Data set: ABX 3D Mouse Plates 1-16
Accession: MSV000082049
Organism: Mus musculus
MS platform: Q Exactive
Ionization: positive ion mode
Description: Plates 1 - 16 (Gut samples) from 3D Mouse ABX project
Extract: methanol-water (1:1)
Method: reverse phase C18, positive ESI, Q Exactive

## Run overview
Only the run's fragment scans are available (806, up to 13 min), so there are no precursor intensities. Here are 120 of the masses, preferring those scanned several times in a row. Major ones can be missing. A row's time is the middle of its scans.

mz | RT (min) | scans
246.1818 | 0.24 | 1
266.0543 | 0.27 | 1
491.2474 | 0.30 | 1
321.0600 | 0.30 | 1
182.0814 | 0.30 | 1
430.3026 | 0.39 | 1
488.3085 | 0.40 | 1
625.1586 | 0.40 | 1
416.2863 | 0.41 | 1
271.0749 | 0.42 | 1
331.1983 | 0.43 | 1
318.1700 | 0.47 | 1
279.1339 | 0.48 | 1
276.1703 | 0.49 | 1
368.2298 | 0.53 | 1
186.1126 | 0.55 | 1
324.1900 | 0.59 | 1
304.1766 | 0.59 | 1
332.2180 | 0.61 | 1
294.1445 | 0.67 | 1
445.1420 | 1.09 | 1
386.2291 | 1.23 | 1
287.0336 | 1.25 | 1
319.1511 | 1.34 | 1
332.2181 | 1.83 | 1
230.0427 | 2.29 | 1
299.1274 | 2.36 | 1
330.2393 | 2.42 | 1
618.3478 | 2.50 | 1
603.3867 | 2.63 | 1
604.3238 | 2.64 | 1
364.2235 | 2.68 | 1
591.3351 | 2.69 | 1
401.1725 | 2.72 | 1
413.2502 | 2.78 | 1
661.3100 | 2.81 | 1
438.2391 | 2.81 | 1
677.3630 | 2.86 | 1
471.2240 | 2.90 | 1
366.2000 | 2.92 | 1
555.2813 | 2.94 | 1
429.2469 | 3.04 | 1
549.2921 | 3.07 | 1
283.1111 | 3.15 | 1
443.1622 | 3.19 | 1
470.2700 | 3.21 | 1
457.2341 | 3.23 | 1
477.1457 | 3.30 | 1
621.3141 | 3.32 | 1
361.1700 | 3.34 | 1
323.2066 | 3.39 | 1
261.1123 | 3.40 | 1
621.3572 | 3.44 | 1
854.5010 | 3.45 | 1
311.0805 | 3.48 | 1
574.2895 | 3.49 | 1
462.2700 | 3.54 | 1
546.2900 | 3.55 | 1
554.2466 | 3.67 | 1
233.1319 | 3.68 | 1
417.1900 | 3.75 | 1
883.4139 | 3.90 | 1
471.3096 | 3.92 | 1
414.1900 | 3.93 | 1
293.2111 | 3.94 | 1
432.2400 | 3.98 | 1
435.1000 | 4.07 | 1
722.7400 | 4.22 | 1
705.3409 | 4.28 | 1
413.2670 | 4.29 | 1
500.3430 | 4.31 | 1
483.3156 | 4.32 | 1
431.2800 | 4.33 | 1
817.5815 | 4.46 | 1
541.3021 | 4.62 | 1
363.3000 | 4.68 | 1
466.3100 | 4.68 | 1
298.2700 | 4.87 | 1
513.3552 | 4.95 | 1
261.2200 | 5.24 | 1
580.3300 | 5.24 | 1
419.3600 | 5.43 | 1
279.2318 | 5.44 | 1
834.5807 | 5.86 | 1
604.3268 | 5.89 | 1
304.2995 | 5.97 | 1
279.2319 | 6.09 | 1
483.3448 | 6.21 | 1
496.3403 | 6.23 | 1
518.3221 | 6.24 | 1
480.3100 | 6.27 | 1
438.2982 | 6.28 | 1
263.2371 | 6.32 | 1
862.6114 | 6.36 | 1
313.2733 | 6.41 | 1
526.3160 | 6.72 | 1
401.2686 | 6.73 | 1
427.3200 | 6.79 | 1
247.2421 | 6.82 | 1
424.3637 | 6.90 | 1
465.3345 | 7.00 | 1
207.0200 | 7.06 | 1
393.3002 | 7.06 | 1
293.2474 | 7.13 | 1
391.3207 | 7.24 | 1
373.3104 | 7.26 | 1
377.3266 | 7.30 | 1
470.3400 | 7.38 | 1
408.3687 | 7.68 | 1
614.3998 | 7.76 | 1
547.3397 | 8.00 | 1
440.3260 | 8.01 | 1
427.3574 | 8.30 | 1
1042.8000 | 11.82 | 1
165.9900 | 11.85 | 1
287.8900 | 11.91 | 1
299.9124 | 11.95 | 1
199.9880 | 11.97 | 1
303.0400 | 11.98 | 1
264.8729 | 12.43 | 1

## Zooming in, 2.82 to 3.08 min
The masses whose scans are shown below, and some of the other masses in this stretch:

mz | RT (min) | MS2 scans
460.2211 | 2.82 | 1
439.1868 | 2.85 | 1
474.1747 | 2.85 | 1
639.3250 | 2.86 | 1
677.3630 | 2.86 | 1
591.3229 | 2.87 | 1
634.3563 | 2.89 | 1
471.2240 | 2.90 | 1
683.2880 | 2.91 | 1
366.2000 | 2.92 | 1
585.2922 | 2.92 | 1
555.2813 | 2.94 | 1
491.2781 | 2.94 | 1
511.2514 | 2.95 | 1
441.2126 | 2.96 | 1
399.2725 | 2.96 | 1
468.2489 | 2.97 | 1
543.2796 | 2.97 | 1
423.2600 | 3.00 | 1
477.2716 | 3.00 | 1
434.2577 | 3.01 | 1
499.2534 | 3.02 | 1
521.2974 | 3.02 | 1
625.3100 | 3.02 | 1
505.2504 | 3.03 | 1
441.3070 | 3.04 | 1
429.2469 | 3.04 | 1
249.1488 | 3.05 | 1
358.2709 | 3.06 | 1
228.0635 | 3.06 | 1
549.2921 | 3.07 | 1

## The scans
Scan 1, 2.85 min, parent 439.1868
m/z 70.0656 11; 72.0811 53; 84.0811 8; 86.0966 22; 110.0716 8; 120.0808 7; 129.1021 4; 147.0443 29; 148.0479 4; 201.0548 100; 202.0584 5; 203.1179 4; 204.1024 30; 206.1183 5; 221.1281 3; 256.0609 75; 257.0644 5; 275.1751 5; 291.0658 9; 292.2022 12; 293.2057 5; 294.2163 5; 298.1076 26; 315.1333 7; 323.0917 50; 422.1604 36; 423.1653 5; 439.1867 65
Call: Tentative composition C24H27N2O6+.
Fragment ions: m/z 70.0656 C4H8N+ | m/z 72.0811 C4H10N+ | m/z 84.0811 C5H10N+ | m/z 86.0966 C5H12N+ | m/z 120.0808 C8H10N+ | m/z 129.1021 C6H13N2O+ | m/z 147.0443 C9H7O2+ | m/z 201.0548 C12H9O3+ | m/z 203.1179 C12H15N2O+ | m/z 204.1024 C12H14NO2+ | m/z 206.1183 C12H16NO2+ | m/z 256.0609 C14H10NO4+ loss of C10H17NO2 | m/z 275.1751 C16H23N2O2+ loss of C8H4O4 | m/z 291.0658 C18H11O4+ loss of C6H16N2O2 | m/z 298.1076 C17H16NO4+ loss of C7H11NO2 | m/z 315.1333 C17H19N2O4+ loss of C7H8O2 | m/z 323.0917 C19H15O5+ loss of C5H12N2O | m/z 422.1604 C24H24NO6+ loss of NH3 | m/z 439.1867 precursor

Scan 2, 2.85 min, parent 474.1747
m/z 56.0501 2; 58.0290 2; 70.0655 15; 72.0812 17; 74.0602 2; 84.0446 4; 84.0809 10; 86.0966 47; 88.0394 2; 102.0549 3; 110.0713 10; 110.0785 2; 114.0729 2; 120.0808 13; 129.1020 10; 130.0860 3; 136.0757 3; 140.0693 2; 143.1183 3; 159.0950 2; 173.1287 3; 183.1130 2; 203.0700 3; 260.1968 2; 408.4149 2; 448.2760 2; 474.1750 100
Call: Fragments with one fitting formula: 173.1287 C8H17N2O2+, 143.1183 C7H15N2O+, 136.0757 C8H10NO+, 120.0808 C8H10N+, 110.0713 C5H8N3+, 102.0549 C4H8NO2+, 86.0966 C5H12N+, 84.0809 C5H10N+, 84.0446 C4H6NO+, 72.0812 C4H10N+, 70.0655 C4H8N+.

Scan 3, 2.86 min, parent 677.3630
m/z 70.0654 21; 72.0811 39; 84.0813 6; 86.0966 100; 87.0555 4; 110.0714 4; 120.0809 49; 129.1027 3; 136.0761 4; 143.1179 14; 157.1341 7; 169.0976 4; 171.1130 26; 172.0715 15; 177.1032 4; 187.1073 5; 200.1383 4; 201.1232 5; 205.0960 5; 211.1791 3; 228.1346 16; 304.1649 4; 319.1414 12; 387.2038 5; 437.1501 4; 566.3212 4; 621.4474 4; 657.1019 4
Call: Fragments with one fitting formula: 172.0715 C6H10N3O3+, 171.1130 C8H15N2O2+, 157.1341 C8H17N2O+, 143.1179 C7H15N2O+, 120.0809 C8H10N+, 86.0966 C5H12N+, 84.0813 C5H10N+, 72.0811 C4H10N+, 70.0654 C4H8N+.

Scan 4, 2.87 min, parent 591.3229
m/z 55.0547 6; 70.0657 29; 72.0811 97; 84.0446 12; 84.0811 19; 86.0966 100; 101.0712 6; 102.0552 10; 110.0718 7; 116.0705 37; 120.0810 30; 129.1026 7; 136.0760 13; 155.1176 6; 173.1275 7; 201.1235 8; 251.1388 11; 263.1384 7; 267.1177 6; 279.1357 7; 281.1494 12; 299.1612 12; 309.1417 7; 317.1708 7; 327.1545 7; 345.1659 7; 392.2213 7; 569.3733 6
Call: Ion C26H47N4O11+, likely [M+H]+ of C26H46N4O11; structure open. This scan alone may not settle the call.
Fragment ions: m/z 55.0547 C4H7+ | m/z 70.0657 C4H8N+ | m/z 72.0811 C4H10N+ | m/z 84.0446 C4H6NO+ | m/z 84.0811 C5H10N+ | m/z 86.0966 C5H12N+ | m/z 101.0712 C4H9N2O+ | m/z 102.0552 C4H8NO2+ | m/z 110.0718 C5H8N3+ | m/z 116.0705 C5H10NO2+ | m/z 120.0810 C8H10N+ | m/z 129.1026 C6H13N2O+ | m/z 136.0760 C8H10NO+ | m/z 155.1176 C8H15N2O+ | m/z 201.1235 C9H17N2O3+ | m/z 251.1388 C13H19N2O3+ | m/z 267.1177 C21H15+ | m/z 281.1494 C14H21N2O4+ | m/z 299.1612 C14H23N2O5+ | m/z 309.1417 C10H21N4O7+ | m/z 317.1708 C14H25N2O6+ | m/z 327.1545 C15H23N2O6+ | m/z 345.1659 C15H25N2O7+

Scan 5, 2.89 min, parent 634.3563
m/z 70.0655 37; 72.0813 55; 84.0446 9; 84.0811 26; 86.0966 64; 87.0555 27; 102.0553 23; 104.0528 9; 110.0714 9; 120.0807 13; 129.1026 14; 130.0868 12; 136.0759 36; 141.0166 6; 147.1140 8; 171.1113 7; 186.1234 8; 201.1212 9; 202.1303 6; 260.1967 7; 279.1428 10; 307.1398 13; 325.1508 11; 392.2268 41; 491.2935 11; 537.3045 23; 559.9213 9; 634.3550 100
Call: Tentative composition C28H49N7NaO8+. This ion alone may not settle the call.
Fragment ions: m/z 70.0655 C4H8N+ | m/z 72.0813 C4H10N+ | m/z 84.0446 C4H6NO+ | m/z 84.0811 C5H10N+ | m/z 86.0966 C5H12N+ | m/z 87.0555 C3H7N2O+ | m/z 102.0553 C4H8NO2+ | m/z 110.0714 C5H8N3+ | m/z 120.0807 C8H10N+ | m/z 129.1026 C6H13N2O+ | m/z 130.0868 C6H12NO2+ | m/z 136.0759 C8H10NO+ | m/z 171.1113 C6H16N2NaO2+ | m/z 186.1234 C8H16N3O2+ | m/z 201.1212 C7H18N2NaO3+ | m/z 202.1303 C7H16N5O2+ | m/z 260.1967 C12H26N3O3+ | m/z 325.1508 C14H21N4O5+ | m/z 537.3045 C25H41N6O7+ loss of C3H8NNaO | m/z 634.3550 precursor

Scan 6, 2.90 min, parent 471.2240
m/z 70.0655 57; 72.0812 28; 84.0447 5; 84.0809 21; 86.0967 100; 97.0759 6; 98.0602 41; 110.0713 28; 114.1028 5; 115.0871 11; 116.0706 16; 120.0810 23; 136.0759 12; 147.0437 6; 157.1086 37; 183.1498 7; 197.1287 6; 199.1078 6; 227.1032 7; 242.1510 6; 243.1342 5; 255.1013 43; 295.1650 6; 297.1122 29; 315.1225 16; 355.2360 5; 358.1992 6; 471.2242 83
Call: Formula candidates: C24H31N4O6+ 0.30. Fragments with one fitting formula: 157.1086 C6H13N4O+, 136.0759 C8H10NO+, 120.0810 C8H10N+, 116.0706 C5H10NO2+, 115.0871 C5H11N2O+, 110.0713 C5H8N3+, 98.0602 C5H8NO+, 97.0759 C5H9N2+, 86.0967 C5H12N+, 84.0809 C5H10N+, 84.0447 C4H6NO+, 72.0812 C4H10N+, 70.0655 C4H8N+.

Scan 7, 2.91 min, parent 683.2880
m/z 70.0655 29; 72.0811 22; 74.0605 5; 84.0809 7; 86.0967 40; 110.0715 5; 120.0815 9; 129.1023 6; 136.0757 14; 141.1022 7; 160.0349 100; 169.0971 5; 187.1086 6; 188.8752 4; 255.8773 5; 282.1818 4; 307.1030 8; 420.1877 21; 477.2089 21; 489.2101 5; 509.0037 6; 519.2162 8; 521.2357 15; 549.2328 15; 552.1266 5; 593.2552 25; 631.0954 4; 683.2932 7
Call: Losses from the precursor: C6H10O5 to 521.2357. Fragments with one fitting formula: 141.1022 C7H13N2O+, 136.0757 C8H10NO+, 129.1023 C6H13N2O+, 120.0815 C8H10N+, 86.0967 C5H12N+, 84.0809 C5H10N+, 72.0811 C4H10N+, 70.0655 C4H8N+.

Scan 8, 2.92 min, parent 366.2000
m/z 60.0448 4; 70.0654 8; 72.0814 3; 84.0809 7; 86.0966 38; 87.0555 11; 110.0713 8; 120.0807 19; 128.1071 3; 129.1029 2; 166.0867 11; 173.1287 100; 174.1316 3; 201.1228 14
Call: The ion is C16H29N3NaO5+. This ion alone may not settle the call.
Fragment ions: m/z 70.0654 C4H8N+ | m/z 84.0809 C5H10N+ | m/z 86.0966 C5H12N+ | m/z 87.0555 C3H7N2O+ | m/z 110.0713 C5H8N3+ | m/z 120.0807 C8H10N+ | m/z 166.0867 C9H12NO2+ | m/z 173.1287 C8H17N2O2+ loss of C8H12NNaO3 | m/z 201.1228 C9H17N2O3+ loss of C7H12NNaO2

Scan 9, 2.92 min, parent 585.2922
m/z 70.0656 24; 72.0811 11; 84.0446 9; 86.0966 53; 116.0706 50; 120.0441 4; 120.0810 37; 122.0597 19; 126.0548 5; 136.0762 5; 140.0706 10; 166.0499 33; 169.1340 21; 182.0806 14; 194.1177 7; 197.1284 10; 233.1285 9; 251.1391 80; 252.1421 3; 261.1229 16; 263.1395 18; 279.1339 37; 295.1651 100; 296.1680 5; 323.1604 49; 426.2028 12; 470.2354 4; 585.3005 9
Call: Formula candidates: C30H41N4O8+ 0.08. Fragments with one fitting formula: 169.1340 C9H17N2O+, 140.0706 C7H10NO2+, 120.0810 C8H10N+, 116.0706 C5H10NO2+, 86.0966 C5H12N+, 84.0446 C4H6NO+, 72.0811 C4H10N+, 70.0656 C4H8N+.

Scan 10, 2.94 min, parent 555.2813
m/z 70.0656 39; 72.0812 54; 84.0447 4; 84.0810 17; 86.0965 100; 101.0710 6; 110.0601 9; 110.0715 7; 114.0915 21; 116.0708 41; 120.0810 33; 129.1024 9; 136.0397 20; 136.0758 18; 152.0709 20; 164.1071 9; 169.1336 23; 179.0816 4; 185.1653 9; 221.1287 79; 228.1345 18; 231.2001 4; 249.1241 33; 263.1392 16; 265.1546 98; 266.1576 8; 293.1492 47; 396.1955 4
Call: Ion C29H39N4O7+, likely [M+H]+ of C29H38N4O7; structure open. Likely class: Carboxylic acids and derivatives.
Fragment ions: m/z 70.0656 C4H8N+ | m/z 72.0812 C4H10N+ | m/z 84.0447 C4H6NO+ | m/z 84.0810 C5H10N+ | m/z 86.0965 C5H12N+ | m/z 101.0710 C4H9N2O+ | m/z 110.0601 C6H8NO+ | m/z 110.0715 C5H8N3+ | m/z 114.0915 C6H12NO+ | m/z 116.0708 C5H10NO2+ | m/z 120.0810 C8H10N+ | m/z 129.1024 C6H13N2O+ | m/z 136.0397 C7H6NO2+ | m/z 136.0758 C8H10NO+ | m/z 152.0709 C8H10NO2+ | m/z 164.1071 C10H14NO+ | m/z 169.1336 C9H17N2O+ | m/z 179.0816 C9H11N2O2+ | m/z 185.1653 C10H21N2O+ | m/z 221.1287 C12H17N2O2+ | m/z 228.1345 C10H18N3O3+ | m/z 249.1241 C13H17N2O3+ | m/z 263.1392 C14H19N2O3+ | m/z 265.1546 C14H21N2O3+ | m/z 293.1492 C15H21N2O4+ | m/z 396.1955 C27H26NO2+

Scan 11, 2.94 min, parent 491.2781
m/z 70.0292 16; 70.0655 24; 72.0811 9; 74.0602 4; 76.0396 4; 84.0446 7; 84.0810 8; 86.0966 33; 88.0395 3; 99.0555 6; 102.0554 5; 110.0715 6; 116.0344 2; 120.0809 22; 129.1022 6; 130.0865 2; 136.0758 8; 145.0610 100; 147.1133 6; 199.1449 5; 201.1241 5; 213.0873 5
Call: Fragments with one fitting formula: 147.1133 C6H15N2O2+, 145.0610 C5H9N2O3+, 136.0758 C8H10NO+, 129.1022 C6H13N2O+, 120.0809 C8H10N+, 110.0715 C5H8N3+, 102.0554 C4H8NO2+, 99.0555 C4H7N2O+, 86.0966 C5H12N+, 84.0810 C5H10N+, 84.0446 C4H6NO+, 72.0811 C4H10N+, 70.0655 C4H8N+, 70.0292 C3H4NO+.

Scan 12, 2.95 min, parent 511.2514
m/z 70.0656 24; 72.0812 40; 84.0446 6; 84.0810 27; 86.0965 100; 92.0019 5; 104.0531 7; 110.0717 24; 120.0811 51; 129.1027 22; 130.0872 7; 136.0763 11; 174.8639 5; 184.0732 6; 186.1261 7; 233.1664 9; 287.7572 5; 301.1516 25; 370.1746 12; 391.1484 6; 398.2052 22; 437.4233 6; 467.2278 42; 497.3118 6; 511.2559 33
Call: Fragments with one fitting formula: 136.0763 C8H10NO+, 129.1027 C6H13N2O+, 120.0811 C8H10N+, 110.0717 C5H8N3+, 86.0965 C5H12N+, 84.0810 C5H10N+, 84.0446 C4H6NO+, 72.0812 C4H10N+, 70.0656 C4H8N+.

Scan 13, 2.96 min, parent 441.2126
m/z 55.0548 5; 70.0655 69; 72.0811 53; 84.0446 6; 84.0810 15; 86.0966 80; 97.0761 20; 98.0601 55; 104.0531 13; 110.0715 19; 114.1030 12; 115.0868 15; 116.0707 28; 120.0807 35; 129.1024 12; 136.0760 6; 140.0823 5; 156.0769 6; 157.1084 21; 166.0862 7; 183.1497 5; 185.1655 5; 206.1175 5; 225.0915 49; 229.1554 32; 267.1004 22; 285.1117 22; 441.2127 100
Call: Fragments with one fitting formula: 157.1084 C6H13N4O+, 156.0769 C6H10N3O2+, 140.0823 C6H10N3O+, 136.0760 C8H10NO+, 129.1024 C6H13N2O+, 120.0807 C8H10N+, 116.0707 C5H10NO2+, 115.0868 C5H11N2O+, 114.1030 C5H12N3+, 110.0715 C5H8N3+, 98.0601 C5H8NO+, 97.0761 C5H9N2+, 86.0966 C5H12N+, 84.0810 C5H10N+, 84.0446 C4H6NO+, 72.0811 C4H10N+, 70.0655 C4H8N+, 55.0548 C4H7+.

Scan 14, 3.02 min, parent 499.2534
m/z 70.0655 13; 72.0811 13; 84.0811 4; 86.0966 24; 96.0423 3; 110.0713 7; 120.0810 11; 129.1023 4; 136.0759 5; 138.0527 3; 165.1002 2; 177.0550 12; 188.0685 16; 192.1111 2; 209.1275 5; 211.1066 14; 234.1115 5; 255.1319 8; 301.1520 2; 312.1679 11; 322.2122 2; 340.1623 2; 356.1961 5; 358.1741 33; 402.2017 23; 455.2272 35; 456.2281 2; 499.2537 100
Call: Ion C24H36N4NaO6+, likely [M+Na]+ of C24H36N4O6; structure open.
Structure candidates for C24H36N4O6 [M+Na]+, most likely first: 10% CCC(C)C(N)C(=O)NC(C(=O)NC(Cc1ccccc1)C(=O)N1CCCC1C(=O)O)C(C)O (in silico) | 4% CCC(C)C(NC(=O)C(N)C(C)O)C(=O)NC(Cc1ccccc1)C(=O)N1CCCC1C(=O)O (in silico) | 86% not listed
Fragment ions: m/z 70.0655 C4H8N+ | m/z 72.0811 C4H10N+ | m/z 84.0811 C5H10N+ | m/z 86.0966 C5H12N+ | m/z 96.0423 C3H7NNaO+ | m/z 110.0713 C5H8N3+ | m/z 120.0810 C8H10N+ | m/z 129.1023 C6H13N2O+ | m/z 136.0759 C8H10NO+ | m/z 138.0527 C5H9NNaO2+ | m/z 165.1002 C7H14N2NaO+ | m/z 177.0550 C10H9O3+ | m/z 188.0685 C9H11NNaO2+ | m/z 192.1111 C8H15N3NaO+ | m/z 211.1066 C8H16N2NaO3+ | m/z 255.1319 C10H20N2NaO4+ | m/z 312.1679 C16H23N3NaO2+ loss of C8H13NO4 | m/z 356.1961 C18H27N3NaO3+ loss of C6H9NO3 | m/z 358.1741 C17H25N3NaO4+ loss of C7H11NO2 | m/z 455.2272 C22H32N4NaO5+ loss of C2H4O | m/z 499.2537 precursor

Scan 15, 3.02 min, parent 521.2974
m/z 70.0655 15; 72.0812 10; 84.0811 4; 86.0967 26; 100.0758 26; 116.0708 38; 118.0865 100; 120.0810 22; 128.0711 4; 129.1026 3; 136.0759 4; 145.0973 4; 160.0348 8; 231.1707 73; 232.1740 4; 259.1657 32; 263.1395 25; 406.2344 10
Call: Ion C26H41N4O7+, likely [M+H]+ of C26H40N4O7; structure open. Likely class: Carboxylic acids and derivatives.
Fragment ions: m/z 70.0655 C4H8N+ | m/z 72.0812 C4H10N+ | m/z 86.0967 C5H12N+ | m/z 100.0758 C5H10NO+ | m/z 116.0708 C5H10NO2+ | m/z 118.0865 C5H12NO2+ | m/z 120.0810 C8H10N+ | m/z 128.0711 C6H10NO2+ | m/z 136.0759 C8H10NO+ | m/z 145.0973 C6H13N2O2+ | m/z 160.0348 C4H6N3O4+ | m/z 231.1707 C11H23N2O3+ | m/z 259.1657 C12H23N2O4+ | m/z 263.1395 C14H19N2O3+ | m/z 406.2344 C21H32N3O5+ loss of C5H9NO2

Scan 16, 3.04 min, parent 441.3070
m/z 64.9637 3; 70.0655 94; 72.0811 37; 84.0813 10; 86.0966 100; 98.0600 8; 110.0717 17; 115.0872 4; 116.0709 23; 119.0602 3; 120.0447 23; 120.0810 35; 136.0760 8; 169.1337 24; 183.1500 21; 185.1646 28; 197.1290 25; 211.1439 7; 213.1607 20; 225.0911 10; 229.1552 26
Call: Ion C22H41N4O5+, likely [M+H]+ of C22H40N4O5; structure open.
Fragment ions: m/z 70.0655 C4H8N+ | m/z 72.0811 C4H10N+ | m/z 84.0813 C5H10N+ | m/z 86.0966 C5H12N+ | m/z 98.0600 C5H8NO+ | m/z 110.0717 C5H8N3+ | m/z 116.0709 C5H10NO2+ | m/z 120.0447 C7H6NO+ | m/z 120.0810 C8H10N+ | m/z 136.0760 C8H10NO+ | m/z 169.1337 C9H17N2O+ | m/z 183.1500 C10H19N2O+ | m/z 185.1646 C10H21N2O+ | m/z 197.1290 C10H17N2O2+ | m/z 211.1439 C11H19N2O2+ | m/z 213.1607 C11H21N2O2+ | m/z 225.0911 C15H13O2+ | m/z 229.1552 C11H21N2O3+

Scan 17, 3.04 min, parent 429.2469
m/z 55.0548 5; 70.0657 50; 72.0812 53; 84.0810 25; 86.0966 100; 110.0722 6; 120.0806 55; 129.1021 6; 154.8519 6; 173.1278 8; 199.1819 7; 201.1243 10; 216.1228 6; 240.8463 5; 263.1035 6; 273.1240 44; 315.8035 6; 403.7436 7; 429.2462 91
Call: Fragments with one fitting formula: 120.0806 C8H10N+, 86.0966 C5H12N+, 84.0810 C5H10N+, 72.0812 C4H10N+, 70.0657 C4H8N+, 55.0548 C4H7+.

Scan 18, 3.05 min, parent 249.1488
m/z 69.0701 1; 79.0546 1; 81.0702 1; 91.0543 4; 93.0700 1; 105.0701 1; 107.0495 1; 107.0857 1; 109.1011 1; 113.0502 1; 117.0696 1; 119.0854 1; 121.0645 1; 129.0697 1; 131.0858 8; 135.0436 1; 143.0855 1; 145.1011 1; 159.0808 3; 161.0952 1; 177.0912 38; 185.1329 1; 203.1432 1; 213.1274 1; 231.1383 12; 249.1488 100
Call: The ion is C15H21O3+.
Fragment ions: m/z 91.0543 C7H7+ loss of C8H14O3 | m/z 131.0858 C10H11+ loss of C5H10O3 | m/z 159.0808 C11H11O+ loss of C4H10O2 | m/z 177.0912 C11H13O2+ loss of C4H8O | m/z 231.1383 C15H19O2+ loss of H2O | m/z 249.1488 precursor

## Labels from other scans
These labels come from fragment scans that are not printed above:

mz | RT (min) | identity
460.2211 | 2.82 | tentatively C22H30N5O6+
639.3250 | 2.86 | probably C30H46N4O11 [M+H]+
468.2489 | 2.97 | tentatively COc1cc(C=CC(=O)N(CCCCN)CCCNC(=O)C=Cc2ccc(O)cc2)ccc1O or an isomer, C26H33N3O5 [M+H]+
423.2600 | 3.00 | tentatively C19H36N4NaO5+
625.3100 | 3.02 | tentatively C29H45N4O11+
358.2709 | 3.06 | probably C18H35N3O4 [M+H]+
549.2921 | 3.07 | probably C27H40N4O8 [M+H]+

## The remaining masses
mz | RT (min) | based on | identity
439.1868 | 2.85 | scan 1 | tentatively C24H27N2O6+
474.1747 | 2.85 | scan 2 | unknown
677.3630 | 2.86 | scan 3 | unknown
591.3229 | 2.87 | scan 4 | probably C26H46N4O11 [M+H]+
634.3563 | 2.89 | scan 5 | tentatively C28H49N7NaO8+
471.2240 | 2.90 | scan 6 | unknown
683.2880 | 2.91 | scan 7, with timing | probably [M+2Na-H]+ of the molecule that gives 639.3250 (C30H46N4O11)
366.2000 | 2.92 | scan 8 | probably C16H29N3NaO5+
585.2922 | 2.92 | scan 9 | unknown
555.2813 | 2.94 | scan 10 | probably C29H38N4O7 [M+H]+
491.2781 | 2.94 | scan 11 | unknown
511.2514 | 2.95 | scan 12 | unknown
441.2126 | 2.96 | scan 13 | unknown
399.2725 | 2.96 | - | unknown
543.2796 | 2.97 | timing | probably [M+Na]+ of the molecule that gives 521.2974 (C26H40N4O7)
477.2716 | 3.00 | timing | probably [M+H]+ of the molecule that gives 499.2534 (C24H36N4O6)
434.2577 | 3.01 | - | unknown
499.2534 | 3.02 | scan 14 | probably C24H36N4O6 [M+Na]+
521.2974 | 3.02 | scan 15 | probably C26H40N4O7 [M+H]+
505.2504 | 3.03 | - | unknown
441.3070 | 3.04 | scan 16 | probably C22H40N4O5 [M+H]+
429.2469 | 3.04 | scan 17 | unknown
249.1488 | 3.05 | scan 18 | C15H21O3+
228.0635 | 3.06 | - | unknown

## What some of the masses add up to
- At 2.86 min, 2 masses probably come from one molecule, C30H46N4O11: 639.3250 [M+H]+ and 683.2880 [M+2Na-H]+.
- At 3.02 min, 2 masses probably come from one molecule, C24H36N4O6: 499.2534 [M+Na]+ and 477.2716 [M+H]+.
- At 3.02 min, 2 masses probably come from one molecule, C26H40N4O7: 521.2974 [M+H]+ and 543.2796 [M+Na]+.